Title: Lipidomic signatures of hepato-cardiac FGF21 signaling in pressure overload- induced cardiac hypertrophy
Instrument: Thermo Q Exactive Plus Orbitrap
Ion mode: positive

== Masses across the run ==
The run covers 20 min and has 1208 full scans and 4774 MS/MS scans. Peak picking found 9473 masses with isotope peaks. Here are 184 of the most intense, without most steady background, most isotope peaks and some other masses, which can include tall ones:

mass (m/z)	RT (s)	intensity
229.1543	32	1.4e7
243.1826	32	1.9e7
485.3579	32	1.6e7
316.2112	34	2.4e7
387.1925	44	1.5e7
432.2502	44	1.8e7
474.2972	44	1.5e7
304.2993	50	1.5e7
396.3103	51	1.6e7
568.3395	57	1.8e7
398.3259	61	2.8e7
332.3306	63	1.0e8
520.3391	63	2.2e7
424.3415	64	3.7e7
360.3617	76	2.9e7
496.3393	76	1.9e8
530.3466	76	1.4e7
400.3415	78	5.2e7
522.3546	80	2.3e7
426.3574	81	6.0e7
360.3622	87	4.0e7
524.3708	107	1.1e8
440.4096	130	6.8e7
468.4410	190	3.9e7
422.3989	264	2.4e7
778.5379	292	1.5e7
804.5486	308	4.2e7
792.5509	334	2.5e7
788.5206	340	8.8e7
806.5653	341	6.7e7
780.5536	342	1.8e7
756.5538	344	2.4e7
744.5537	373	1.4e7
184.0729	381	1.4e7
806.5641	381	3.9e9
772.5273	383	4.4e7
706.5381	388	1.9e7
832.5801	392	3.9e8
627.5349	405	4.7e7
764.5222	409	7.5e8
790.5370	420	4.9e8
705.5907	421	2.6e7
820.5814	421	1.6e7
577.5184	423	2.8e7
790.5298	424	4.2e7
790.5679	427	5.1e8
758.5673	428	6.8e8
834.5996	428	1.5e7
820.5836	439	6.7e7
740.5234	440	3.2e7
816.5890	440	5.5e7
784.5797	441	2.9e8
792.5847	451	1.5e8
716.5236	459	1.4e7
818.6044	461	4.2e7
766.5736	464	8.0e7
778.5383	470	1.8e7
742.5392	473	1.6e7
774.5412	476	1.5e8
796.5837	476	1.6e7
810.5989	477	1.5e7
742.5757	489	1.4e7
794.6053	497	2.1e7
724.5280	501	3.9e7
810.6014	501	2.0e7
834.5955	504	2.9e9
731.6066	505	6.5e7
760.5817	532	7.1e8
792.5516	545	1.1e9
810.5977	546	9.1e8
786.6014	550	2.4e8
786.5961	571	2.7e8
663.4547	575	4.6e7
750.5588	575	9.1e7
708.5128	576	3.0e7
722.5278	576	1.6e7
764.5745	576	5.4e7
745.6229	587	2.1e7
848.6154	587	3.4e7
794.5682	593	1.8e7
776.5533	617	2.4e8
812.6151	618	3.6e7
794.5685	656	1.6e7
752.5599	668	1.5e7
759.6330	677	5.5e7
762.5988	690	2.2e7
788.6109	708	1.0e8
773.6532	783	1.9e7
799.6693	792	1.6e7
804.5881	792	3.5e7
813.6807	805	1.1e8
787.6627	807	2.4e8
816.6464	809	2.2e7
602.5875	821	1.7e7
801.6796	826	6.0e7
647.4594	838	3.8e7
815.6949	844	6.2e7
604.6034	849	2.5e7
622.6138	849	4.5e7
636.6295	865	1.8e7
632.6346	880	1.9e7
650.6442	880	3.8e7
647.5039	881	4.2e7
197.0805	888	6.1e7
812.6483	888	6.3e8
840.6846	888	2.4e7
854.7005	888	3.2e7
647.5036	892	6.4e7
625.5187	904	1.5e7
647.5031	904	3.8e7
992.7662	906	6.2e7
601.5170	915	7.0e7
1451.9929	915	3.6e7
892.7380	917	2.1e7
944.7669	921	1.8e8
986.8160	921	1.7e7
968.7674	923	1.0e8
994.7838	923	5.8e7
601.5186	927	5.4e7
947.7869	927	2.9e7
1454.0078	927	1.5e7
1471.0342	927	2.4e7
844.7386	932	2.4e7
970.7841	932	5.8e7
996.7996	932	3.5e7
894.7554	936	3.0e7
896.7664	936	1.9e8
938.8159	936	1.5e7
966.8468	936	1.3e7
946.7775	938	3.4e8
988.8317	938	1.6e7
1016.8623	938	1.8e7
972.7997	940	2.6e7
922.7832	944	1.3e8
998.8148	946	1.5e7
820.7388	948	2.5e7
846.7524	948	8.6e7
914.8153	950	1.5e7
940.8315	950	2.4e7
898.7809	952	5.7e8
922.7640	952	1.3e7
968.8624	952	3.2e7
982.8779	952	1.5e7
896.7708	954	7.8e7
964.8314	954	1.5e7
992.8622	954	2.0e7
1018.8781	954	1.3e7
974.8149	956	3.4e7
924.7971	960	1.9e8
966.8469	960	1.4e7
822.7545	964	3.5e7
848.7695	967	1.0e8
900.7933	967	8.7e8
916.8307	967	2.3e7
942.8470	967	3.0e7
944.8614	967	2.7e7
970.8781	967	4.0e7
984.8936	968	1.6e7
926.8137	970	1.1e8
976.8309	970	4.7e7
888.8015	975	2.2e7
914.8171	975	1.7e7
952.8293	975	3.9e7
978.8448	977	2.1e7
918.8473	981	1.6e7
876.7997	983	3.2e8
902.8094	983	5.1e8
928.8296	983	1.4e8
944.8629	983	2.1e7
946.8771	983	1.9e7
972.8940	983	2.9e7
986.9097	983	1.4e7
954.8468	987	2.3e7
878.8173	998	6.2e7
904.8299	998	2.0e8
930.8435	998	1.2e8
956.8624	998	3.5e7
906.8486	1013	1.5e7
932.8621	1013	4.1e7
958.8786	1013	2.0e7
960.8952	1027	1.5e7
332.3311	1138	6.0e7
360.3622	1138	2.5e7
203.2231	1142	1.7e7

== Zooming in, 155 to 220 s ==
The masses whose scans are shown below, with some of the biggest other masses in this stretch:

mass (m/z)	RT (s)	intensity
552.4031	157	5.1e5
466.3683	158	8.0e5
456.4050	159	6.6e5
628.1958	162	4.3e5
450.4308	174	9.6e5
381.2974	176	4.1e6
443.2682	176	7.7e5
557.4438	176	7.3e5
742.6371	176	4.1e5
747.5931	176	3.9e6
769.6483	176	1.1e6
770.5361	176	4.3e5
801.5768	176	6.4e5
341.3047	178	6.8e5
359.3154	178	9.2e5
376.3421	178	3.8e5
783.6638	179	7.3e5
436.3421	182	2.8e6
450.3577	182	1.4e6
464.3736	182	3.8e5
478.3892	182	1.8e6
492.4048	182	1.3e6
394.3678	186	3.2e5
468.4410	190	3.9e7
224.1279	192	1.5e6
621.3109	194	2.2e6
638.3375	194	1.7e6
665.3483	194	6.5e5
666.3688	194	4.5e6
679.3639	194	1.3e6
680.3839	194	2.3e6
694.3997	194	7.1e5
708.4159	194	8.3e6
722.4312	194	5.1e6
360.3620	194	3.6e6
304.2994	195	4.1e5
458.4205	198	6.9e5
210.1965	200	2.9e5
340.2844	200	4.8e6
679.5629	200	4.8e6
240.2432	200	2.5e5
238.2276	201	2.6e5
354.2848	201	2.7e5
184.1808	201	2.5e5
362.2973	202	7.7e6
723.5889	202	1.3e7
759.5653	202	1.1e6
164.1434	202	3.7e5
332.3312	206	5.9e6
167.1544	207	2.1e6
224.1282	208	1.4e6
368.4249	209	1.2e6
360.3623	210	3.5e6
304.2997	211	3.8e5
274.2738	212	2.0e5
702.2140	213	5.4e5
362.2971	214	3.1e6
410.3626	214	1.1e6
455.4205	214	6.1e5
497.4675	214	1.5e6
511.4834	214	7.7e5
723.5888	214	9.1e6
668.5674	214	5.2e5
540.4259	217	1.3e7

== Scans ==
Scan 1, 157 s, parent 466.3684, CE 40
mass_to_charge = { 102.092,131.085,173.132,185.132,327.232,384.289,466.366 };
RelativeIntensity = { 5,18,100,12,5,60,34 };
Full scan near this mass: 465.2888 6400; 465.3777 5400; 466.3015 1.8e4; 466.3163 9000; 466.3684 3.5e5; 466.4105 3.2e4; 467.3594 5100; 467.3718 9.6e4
Precursor ion composition C31H48NO2+; no structure assigned.
Fragment ions: 102.092 = C5H12NO+; 131.085 = C10H11+; 173.132 = C13H17+; 185.132 = C14H17+; 327.232 = C22H31O2+; 384.289 = C25H38NO2+ (loss of C6H10); 466.366 = C31H48NO2+ precursor

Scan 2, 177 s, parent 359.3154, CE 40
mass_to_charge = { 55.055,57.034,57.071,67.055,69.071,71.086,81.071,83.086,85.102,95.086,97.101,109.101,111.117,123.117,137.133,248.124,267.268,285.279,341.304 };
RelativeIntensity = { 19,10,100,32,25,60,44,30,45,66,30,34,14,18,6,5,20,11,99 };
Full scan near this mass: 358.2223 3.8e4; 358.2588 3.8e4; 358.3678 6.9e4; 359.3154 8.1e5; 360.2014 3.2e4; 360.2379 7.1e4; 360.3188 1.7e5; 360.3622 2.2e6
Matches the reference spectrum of MG 18:0: C21H42O4, ion [M+H]+. (monoacylglycerol).
Fragment ions: 55.055 = C4H7+; 57.034 = C3H5O+; 57.071 = C4H9+; 67.055 = C5H7+; 69.071 = C5H9+; 71.086 = C5H11+; 81.071 = C6H9+; 83.086 = C6H11+; 85.102 = C6H13+; 95.086 = C7H11+; 97.101 = C7H13+; 109.101 = C8H13+; 111.117 = C8H15+; 123.117 = C9H15+; 137.133 = C10H17+; 267.268 = C18H35O+ (loss of C3H8O3); 285.279 = C18H37O2+ (loss of C3H6O2)

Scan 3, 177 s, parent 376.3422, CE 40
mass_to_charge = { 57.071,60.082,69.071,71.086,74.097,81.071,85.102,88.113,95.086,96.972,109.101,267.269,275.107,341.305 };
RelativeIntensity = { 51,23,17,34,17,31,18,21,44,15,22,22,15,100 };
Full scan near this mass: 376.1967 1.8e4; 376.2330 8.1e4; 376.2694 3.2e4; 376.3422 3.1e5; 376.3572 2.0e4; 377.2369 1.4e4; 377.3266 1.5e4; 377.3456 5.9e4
Comes out with scan 2, and the two masses fit one molecule, C21H42O4, as [M+H]+ there and [M+NH4]+ here. So this ion is probably C21H46NO4+.
Fragment ions: 57.071 = C4H9+; 69.071 = C5H9+; 71.086 = C5H11+; 81.071 = C6H9+; 85.102 = C6H13+; 95.086 = C7H11+; 109.101 = C8H13+; 267.269 = C18H35O+; 341.305 = C21H41O3+ (loss of H2O + NH3)

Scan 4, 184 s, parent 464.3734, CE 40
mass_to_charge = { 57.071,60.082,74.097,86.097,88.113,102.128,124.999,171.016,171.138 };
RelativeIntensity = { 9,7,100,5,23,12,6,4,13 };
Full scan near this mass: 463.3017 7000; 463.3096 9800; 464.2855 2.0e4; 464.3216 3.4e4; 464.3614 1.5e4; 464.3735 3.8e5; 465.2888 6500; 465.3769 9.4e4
Best ion formula, uncertain: C28H50NO4+. (p = 0.78).
Fragment ions: 57.071 = C4H9+; 60.082 = C3H10N+; 74.097 = C4H12N+; 86.097 = C5H12N+; 88.113 = C5H14N+; 102.128 = C6H16N+; 171.138 = C10H19O2+

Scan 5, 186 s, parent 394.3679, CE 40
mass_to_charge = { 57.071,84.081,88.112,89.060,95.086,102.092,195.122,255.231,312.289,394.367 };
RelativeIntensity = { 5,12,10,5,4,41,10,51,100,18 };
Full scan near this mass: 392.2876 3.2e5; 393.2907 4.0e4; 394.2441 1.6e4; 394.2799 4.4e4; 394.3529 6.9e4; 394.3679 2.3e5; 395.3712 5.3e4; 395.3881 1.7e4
Formula only (level 4): ion C25H48NO2+; adduct uncertain.
Fragment ions: 57.071 = C4H9+; 84.081 = C5H10N+; 88.112 = C5H14N+; 95.086 = C7H11+; 102.092 = C5H12NO+; 255.231 = C16H31O2+; 312.289 = C19H38NO2+ (loss of C6H10); 394.367 = C25H48NO2+ precursor

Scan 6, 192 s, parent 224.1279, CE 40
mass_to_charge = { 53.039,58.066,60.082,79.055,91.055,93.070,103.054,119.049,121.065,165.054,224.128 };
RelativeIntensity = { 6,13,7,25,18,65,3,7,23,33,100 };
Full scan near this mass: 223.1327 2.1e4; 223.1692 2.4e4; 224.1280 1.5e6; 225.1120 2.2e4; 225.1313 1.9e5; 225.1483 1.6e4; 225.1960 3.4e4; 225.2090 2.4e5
Ion formula C12H18NO3+; adduct and structure open. (p = 1.00).
Chance of each structure for C12H18NO3 [M]+: tyrosine betaine, C[N+](C)(C)C(Cc1ccc(O)cc1)C(=O)O: 0.10; C[N+](C)(C)CC(OC(=O)O)c1ccccc1 (in silico): 0.05; other: 0.85
Fragment ions: 53.039 = C4H5+; 58.066 = C3H8N+; 60.082 = C3H10N+; 79.055 = C6H7+; 91.055 = C7H7+; 93.070 = C7H9+; 103.054 = C8H7+; 119.049 = C8H7O+; 121.065 = C8H9O+; 165.054 = C9H9O3+ (loss of C3H9N); 224.128 = C12H18NO3+ precursor

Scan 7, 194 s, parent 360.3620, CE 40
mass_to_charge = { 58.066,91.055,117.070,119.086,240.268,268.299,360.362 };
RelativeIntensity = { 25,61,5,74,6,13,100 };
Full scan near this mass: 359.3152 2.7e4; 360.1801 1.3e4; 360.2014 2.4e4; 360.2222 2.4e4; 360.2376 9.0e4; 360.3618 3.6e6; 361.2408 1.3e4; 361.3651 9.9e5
Ion formula C25H46N+; adduct and structure open. (p = 1.00). Likely class: Benzene and substituted derivatives.
Fragment ions: 58.066 = C3H8N+; 91.055 = C7H7+; 117.070 = C9H9+; 119.086 = C9H11+; 240.268 = C16H34N+; 268.299 = C18H38N+ (loss of C7H8); 360.362 = C25H46N+ precursor

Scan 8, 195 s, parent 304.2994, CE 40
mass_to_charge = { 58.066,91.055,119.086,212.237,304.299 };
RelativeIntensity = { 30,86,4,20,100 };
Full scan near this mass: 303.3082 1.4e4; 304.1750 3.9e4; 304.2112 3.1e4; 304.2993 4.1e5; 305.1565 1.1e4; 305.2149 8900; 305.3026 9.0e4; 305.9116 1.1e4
[M]+ of C21H38N: Benzododecinium, CCCCCCCCCCCC[N+](C)(C)Cc1ccccc1, or an isomer much like it. (p = 0.97). Likely class: Benzene and substituted derivatives.
Fragment ions: 58.066 = C3H8N+; 91.055 = C7H7+; 119.086 = C9H11+; 212.237 = C14H30N+ (loss of C7H8); 304.299 = C21H38N+ precursor

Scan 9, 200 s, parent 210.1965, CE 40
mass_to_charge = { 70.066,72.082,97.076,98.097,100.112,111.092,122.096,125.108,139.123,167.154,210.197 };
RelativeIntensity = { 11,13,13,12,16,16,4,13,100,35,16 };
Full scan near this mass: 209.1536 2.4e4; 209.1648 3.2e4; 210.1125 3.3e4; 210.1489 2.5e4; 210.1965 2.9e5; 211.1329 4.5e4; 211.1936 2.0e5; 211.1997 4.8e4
Ion formula C12H24N3+; adduct and structure open. (p = 0.98).
Fragment ions: 70.066 = C4H8N+; 72.082 = C4H10N+; 97.076 = C5H9N2+; 98.097 = C6H12N+; 100.112 = C6H14N+; 111.092 = C6H11N2+ (loss of C6H13N); 122.096 = C8H12N+ (loss of C4H12N2); 125.108 = C7H13N2+ (loss of C5H11N); 139.123 = C8H15N2+ (loss of C4H9N); 167.154 = C10H19N2+ (loss of C2H5N); 210.197 = C12H24N3+ precursor

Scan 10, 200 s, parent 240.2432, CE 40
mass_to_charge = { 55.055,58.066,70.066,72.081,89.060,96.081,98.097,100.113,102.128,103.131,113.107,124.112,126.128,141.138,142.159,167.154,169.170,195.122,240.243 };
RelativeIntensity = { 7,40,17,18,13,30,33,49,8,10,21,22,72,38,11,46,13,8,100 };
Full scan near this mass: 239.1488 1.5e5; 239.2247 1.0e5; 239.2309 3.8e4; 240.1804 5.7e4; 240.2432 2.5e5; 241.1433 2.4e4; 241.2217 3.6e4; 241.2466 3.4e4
Ion formula C14H30N3+; adduct and structure open. (p = 0.93).
Fragment ions: 55.055 = C4H7+; 58.066 = C3H8N+; 70.066 = C4H8N+; 72.081 = C4H10N+; 96.081 = C6H10N+; 98.097 = C6H12N+; 100.113 = C6H14N+; 102.128 = C6H16N+; 113.107 = C6H13N2+; 124.112 = C8H14N+; 126.128 = C8H16N+; 141.138 = C8H17N2+ (loss of C6H13N); 142.159 = C9H20N+ (loss of C5H10N2); 167.154 = C10H19N2+ (loss of C4H11N); 169.170 = C10H21N2+ (loss of C4H9N); 240.243 = C14H30N3+ precursor

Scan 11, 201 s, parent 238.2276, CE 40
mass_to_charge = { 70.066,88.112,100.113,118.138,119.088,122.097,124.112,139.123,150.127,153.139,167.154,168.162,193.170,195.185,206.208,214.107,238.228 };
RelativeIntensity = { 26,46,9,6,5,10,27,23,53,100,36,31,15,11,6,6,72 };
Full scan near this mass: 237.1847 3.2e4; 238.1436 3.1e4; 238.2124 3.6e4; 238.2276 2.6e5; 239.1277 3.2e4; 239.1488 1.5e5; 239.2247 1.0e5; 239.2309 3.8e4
Ion formula C14H28N3+; adduct and structure open. (p = 0.95).
Fragment ions: 70.066 = C4H8N+; 88.112 = C5H14N+; 100.113 = C6H14N+; 122.097 = C8H12N+; 124.112 = C8H14N+; 139.123 = C8H15N2+ (loss of C6H13N); 150.127 = C10H16N+ (loss of C4H12N2); 153.139 = C9H17N2+ (loss of C5H11N); 167.154 = C10H19N2+ (loss of C4H9N); 193.170 = C12H21N2+ (loss of C2H7N); 238.228 = C14H28N3+ precursor

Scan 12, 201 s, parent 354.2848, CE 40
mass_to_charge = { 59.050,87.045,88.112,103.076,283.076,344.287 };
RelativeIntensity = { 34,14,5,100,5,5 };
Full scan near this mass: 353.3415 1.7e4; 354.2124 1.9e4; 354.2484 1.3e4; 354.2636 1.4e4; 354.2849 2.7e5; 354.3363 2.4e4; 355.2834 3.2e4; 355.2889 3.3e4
Likely formula C17H36O6 ([M+NH4]+, ion C17H40NO6+). (p = 0.93). Likely class: Organooxygen compounds.
Chance of each structure for C17H36O6 [M+NH4]+: CCCCOCCOCCOCOCCOCCOCCCC: 0.28; other: 0.72
Fragment ions: 59.050 = C3H7O+; 87.045 = C4H7O2+; 103.076 = C5H11O2+

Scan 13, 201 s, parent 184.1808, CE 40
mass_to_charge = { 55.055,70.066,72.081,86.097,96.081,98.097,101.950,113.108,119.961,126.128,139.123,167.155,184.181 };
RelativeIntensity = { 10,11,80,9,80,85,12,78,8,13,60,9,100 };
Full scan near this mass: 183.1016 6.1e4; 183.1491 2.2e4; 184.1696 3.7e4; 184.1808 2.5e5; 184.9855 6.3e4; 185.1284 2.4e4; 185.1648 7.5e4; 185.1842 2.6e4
Ion formula C10H22N3+; adduct and structure open. (p = 0.99).
Chance of each structure for C10H21N3 [M+H]+: N'-(3,4,5,6-tetrahydro-2H-azepin-7-yl)butane-1,4-diamine, NCCCCNC1=NCCCCC1: 0.21; other: 0.79
Fragment ions: 55.055 = C4H7+; 70.066 = C4H8N+; 72.081 = C4H10N+; 86.097 = C5H12N+ (loss of C5H10N2); 96.081 = C6H10N+ (loss of C4H12N2); 98.097 = C6H12N+ (loss of C4H10N2); 113.108 = C6H13N2+ (loss of C4H9N); 126.128 = C8H16N+ (loss of C2H6N2); 139.123 = C8H15N2+ (loss of C2H7N); 167.155 = C10H19N2+ (loss of NH3); 184.181 = C10H22N3+ precursor

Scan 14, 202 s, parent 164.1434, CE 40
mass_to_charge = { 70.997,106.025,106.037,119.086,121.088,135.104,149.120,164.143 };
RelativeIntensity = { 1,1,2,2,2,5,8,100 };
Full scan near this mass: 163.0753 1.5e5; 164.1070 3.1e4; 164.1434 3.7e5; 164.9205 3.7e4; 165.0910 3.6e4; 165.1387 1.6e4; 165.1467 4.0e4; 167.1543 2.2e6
Likely formula C11H17N ([M+H]+, ion C11H18N+). (p = 0.93).
Fragment ions: 119.086 = C9H11+ (loss of C2H7N); 121.088 = C8H11N+•; 135.104 = C9H13N+•; 149.120 = C10H15N+•; 164.143 = C11H18N+ precursor

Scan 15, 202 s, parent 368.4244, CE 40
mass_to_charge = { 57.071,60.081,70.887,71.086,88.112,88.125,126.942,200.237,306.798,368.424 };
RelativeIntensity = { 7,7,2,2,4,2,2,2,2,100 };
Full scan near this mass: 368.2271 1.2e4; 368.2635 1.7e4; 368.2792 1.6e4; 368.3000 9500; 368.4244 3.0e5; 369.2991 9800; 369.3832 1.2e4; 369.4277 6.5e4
Ion formula C25H54N+; adduct and structure open. (p = 0.96). Likely class: Organonitrogen compounds.
Fragment ions: 57.071 = C4H9+; 60.081 = C3H10N+; 71.086 = C5H11+; 88.112 = C5H14N+; 200.237 = C13H30N+; 368.424 = C25H54N+ precursor

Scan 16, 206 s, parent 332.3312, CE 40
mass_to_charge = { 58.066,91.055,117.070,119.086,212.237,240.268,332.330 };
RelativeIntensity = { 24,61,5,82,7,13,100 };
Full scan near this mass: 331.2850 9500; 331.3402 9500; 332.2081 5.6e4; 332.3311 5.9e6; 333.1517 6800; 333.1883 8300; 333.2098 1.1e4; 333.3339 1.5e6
Best ion formula, uncertain: C23H42N+. (p = 0.79).
Fragment ions: 58.066 = C3H8N+; 91.055 = C7H7+; 117.070 = C9H9+; 119.086 = C9H11+; 212.237 = C14H30N+; 240.268 = C16H34N+ (loss of C7H8); 332.330 = C23H42N+ precursor

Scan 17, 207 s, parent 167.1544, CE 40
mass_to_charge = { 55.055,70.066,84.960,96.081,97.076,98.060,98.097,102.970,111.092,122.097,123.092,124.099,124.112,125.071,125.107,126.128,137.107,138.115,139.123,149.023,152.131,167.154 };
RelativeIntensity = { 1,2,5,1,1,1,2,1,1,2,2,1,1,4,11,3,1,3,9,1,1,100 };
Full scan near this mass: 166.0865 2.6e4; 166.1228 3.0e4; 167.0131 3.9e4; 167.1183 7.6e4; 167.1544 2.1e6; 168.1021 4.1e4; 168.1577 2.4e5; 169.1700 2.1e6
Ion formula C10H19N2+; adduct and structure open. (p = 0.99).
Fragment ions: 55.055 = C4H7+; 70.066 = C4H8N+ (loss of C6H11N); 96.081 = C6H10N+ (loss of C4H9N); 97.076 = C5H9N2+ (loss of C5H10); 98.097 = C6H12N+ (loss of C4H7N); 111.092 = C6H11N2+ (loss of C4H8); 122.097 = C8H12N+ (loss of C2H7N); 123.092 = C7H11N2+ (loss of C3H8); 124.112 = C8H14N+ (loss of C2H5N); 125.107 = C7H13N2+ (loss of C3H6); 126.128 = C8H16N+ (loss of C2H3N); 137.107 = C8H13N2+ (loss of C2H6); 139.123 = C8H15N2+ (loss of C2H4); 167.154 = C10H19N2+ precursor

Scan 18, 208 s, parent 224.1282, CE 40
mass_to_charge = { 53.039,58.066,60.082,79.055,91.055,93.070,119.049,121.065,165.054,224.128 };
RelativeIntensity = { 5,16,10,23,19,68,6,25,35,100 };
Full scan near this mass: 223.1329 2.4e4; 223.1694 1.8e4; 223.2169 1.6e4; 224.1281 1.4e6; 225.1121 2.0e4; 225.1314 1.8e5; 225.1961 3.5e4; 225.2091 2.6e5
Ion formula C12H18NO3+; adduct and structure open. (p = 1.00).
Chance of each structure for C12H18NO3 [M]+: tyrosine betaine, C[N+](C)(C)C(Cc1ccc(O)cc1)C(=O)O: 0.10; C[N+](C)(C)CC(OC(=O)O)c1ccccc1 (in silico): 0.05; other: 0.85
Fragment ions: 53.039 = C4H5+; 58.066 = C3H8N+; 60.082 = C3H10N+; 79.055 = C6H7+; 91.055 = C7H7+; 93.070 = C7H9+; 119.049 = C8H7O+; 121.065 = C8H9O+; 165.054 = C9H9O3+ (loss of C3H9N); 224.128 = C12H18NO3+ precursor

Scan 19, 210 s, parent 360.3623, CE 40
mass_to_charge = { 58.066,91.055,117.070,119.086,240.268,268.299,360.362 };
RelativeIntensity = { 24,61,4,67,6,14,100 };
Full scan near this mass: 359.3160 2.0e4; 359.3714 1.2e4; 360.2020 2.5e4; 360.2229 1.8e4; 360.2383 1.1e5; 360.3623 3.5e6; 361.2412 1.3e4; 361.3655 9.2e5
Ion formula C25H46N+; adduct and structure open. (p = 1.00). Likely class: Benzene and substituted derivatives.
Fragment ions: 58.066 = C3H8N+; 91.055 = C7H7+; 117.070 = C9H9+; 119.086 = C9H11+; 240.268 = C16H34N+; 360.362 = C25H46N+ precursor

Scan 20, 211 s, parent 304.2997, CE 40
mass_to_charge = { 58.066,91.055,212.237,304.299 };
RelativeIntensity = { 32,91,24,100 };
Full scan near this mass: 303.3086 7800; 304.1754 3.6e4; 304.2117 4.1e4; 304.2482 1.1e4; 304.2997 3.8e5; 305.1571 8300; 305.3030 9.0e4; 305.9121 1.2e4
[M]+ of C21H38N: Benzododecinium, CCCCCCCCCCCC[N+](C)(C)Cc1ccccc1, or an isomer much like it. (p = 0.97). Likely class: Benzene and substituted derivatives.
Fragment ions: 58.066 = C3H8N+; 91.055 = C7H7+; 212.237 = C14H30N+ (loss of C7H8); 304.299 = C21H38N+ precursor

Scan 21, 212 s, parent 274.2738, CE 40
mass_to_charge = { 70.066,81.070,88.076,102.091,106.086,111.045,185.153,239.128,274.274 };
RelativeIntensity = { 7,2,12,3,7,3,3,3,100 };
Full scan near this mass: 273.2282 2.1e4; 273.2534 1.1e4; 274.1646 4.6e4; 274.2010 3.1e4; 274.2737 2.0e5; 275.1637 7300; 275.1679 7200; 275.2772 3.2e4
Ion formula C16H36NO2+; adduct and structure open. (p = 1.00). Likely class: Fatty Acyls.
Fragment ions: 81.070 = C6H9+; 274.274 = C16H36NO2+ precursor

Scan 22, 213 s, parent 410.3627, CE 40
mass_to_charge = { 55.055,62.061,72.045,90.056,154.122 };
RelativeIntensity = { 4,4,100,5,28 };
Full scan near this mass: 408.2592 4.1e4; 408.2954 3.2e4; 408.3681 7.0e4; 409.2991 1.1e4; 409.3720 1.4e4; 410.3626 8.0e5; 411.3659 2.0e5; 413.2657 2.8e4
Likely formula C25H47NO3 ([M+H]+, ion C25H48NO3+). (p = 0.72).
Fragment ions: 55.055 = C4H7+; 62.061 = C2H8NO+; 72.045 = C3H6NO+; 90.056 = C3H8NO2+; 154.122 = C9H16NO+

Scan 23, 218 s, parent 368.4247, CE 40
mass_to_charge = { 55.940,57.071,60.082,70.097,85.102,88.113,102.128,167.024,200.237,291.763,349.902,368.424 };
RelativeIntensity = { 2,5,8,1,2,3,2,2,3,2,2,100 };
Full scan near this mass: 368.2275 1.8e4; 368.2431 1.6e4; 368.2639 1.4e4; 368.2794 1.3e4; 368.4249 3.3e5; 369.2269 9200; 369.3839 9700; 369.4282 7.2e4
Ion formula C25H54N+; adduct and structure open. (p = 0.97).
Fragment ions: 57.071 = C4H9+; 85.102 = C6H13+; 200.237 = C13H30N+; 368.424 = C25H54N+ precursor

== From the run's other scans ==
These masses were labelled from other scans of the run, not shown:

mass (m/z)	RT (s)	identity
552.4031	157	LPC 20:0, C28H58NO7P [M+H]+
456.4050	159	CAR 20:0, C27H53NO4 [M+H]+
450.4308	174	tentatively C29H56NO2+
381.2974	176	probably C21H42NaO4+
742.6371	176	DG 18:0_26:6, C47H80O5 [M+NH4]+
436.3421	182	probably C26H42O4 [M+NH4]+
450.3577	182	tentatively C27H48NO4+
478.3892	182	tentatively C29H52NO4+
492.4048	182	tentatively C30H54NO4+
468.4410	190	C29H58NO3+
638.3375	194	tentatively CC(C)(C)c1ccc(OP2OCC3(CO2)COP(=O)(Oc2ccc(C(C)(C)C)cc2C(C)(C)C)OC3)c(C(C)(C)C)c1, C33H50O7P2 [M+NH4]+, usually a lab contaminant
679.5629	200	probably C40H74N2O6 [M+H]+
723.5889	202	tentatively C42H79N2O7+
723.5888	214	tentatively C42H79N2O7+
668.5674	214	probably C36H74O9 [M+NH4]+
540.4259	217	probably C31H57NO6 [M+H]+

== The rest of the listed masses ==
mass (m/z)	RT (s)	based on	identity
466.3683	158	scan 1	C31H48NO2+
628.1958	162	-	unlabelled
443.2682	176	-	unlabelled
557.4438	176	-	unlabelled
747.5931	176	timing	probably [M+Na]+ of the molecule that gives 742.6371 (DG 18:0_26:6)
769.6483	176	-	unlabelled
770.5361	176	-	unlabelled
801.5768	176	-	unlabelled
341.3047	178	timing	probably [M+H-H2O]+ of the molecule that gives 359.3154 (putatively MG 18:0)
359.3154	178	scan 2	putatively MG 18:0, C21H42O4 [M+H]+
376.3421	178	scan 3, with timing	probably [M+NH4]+ of the molecule that gives 359.3154 (putatively MG 18:0)
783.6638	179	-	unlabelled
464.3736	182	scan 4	tentatively C28H50NO4+
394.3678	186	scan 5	C25H48NO2+
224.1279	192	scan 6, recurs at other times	C12H18NO3+ (perhaps background, or a peak's tail)
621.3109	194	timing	probably [M+H]+ of the molecule that gives 638.3375 (C33H50O7P2), usually a lab contaminant
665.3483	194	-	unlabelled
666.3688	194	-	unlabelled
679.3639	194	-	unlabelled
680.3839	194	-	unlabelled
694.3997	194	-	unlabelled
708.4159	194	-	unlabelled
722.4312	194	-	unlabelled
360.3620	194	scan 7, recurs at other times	C25H46N+ (perhaps background, or a peak's tail)
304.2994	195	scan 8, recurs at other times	Benzododecinium or an isomer, C21H38N [M]+, usually a lab contaminant (perhaps background, or a peak's tail)
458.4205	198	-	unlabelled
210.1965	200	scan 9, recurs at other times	C12H24N3+ (perhaps background, or a peak's tail)
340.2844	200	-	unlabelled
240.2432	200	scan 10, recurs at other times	C14H30N3+ (perhaps background, or a peak's tail)
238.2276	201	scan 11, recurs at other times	C14H28N3+ (perhaps background, or a peak's tail)
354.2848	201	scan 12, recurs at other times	probably C17H36O6 [M+NH4]+ (perhaps background, or a peak's tail)
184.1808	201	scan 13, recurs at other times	C10H22N3+ (perhaps background, or a peak's tail)
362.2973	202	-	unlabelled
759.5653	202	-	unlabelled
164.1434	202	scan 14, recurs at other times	probably C11H17N [M+H]+ (perhaps background, or a peak's tail)
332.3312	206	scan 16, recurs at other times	tentatively C23H42N+ (perhaps background, or a peak's tail)
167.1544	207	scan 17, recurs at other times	C10H19N2+ (perhaps background, or a peak's tail)
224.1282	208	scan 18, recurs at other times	C12H18NO3+ (perhaps background, or a peak's tail)
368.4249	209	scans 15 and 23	C25H54N+
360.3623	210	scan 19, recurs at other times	C25H46N+ (perhaps background, or a peak's tail)
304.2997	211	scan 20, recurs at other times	Benzododecinium or an isomer, C21H38N [M]+, usually a lab contaminant (perhaps background, or a peak's tail)
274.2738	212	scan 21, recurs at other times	C16H36NO2+ (perhaps background, or a peak's tail)
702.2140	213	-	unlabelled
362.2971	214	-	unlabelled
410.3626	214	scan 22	probably C25H47NO3 [M+H]+
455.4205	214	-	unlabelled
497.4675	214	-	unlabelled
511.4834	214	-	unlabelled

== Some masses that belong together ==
- At 176 s, 2 masses probably come from one molecule, DG 18:0_26:6 (C47H80O5): 742.6371 [M+NH4]+ and 747.5931 [M+Na]+.
- At 178 s, 3 masses probably come from one molecule, putatively MG 18:0 (C21H42O4): 359.3154 [M+H]+, 376.3421 [M+NH4]+ and 341.3047 [M+H-H2O]+.
- At 194 s, 2 masses probably come from one molecule, tentatively CC(C)(C)c1ccc(OP2OCC3(CO2)COP(=O)(Oc2ccc(C(C)(C)C)cc2C(C)(C)C)OC3)c(C(C)(C)C)c1 (C33H50O7P2), usually a lab contaminant: 638.3375 [M+NH4]+ and 621.3109 [M+H]+.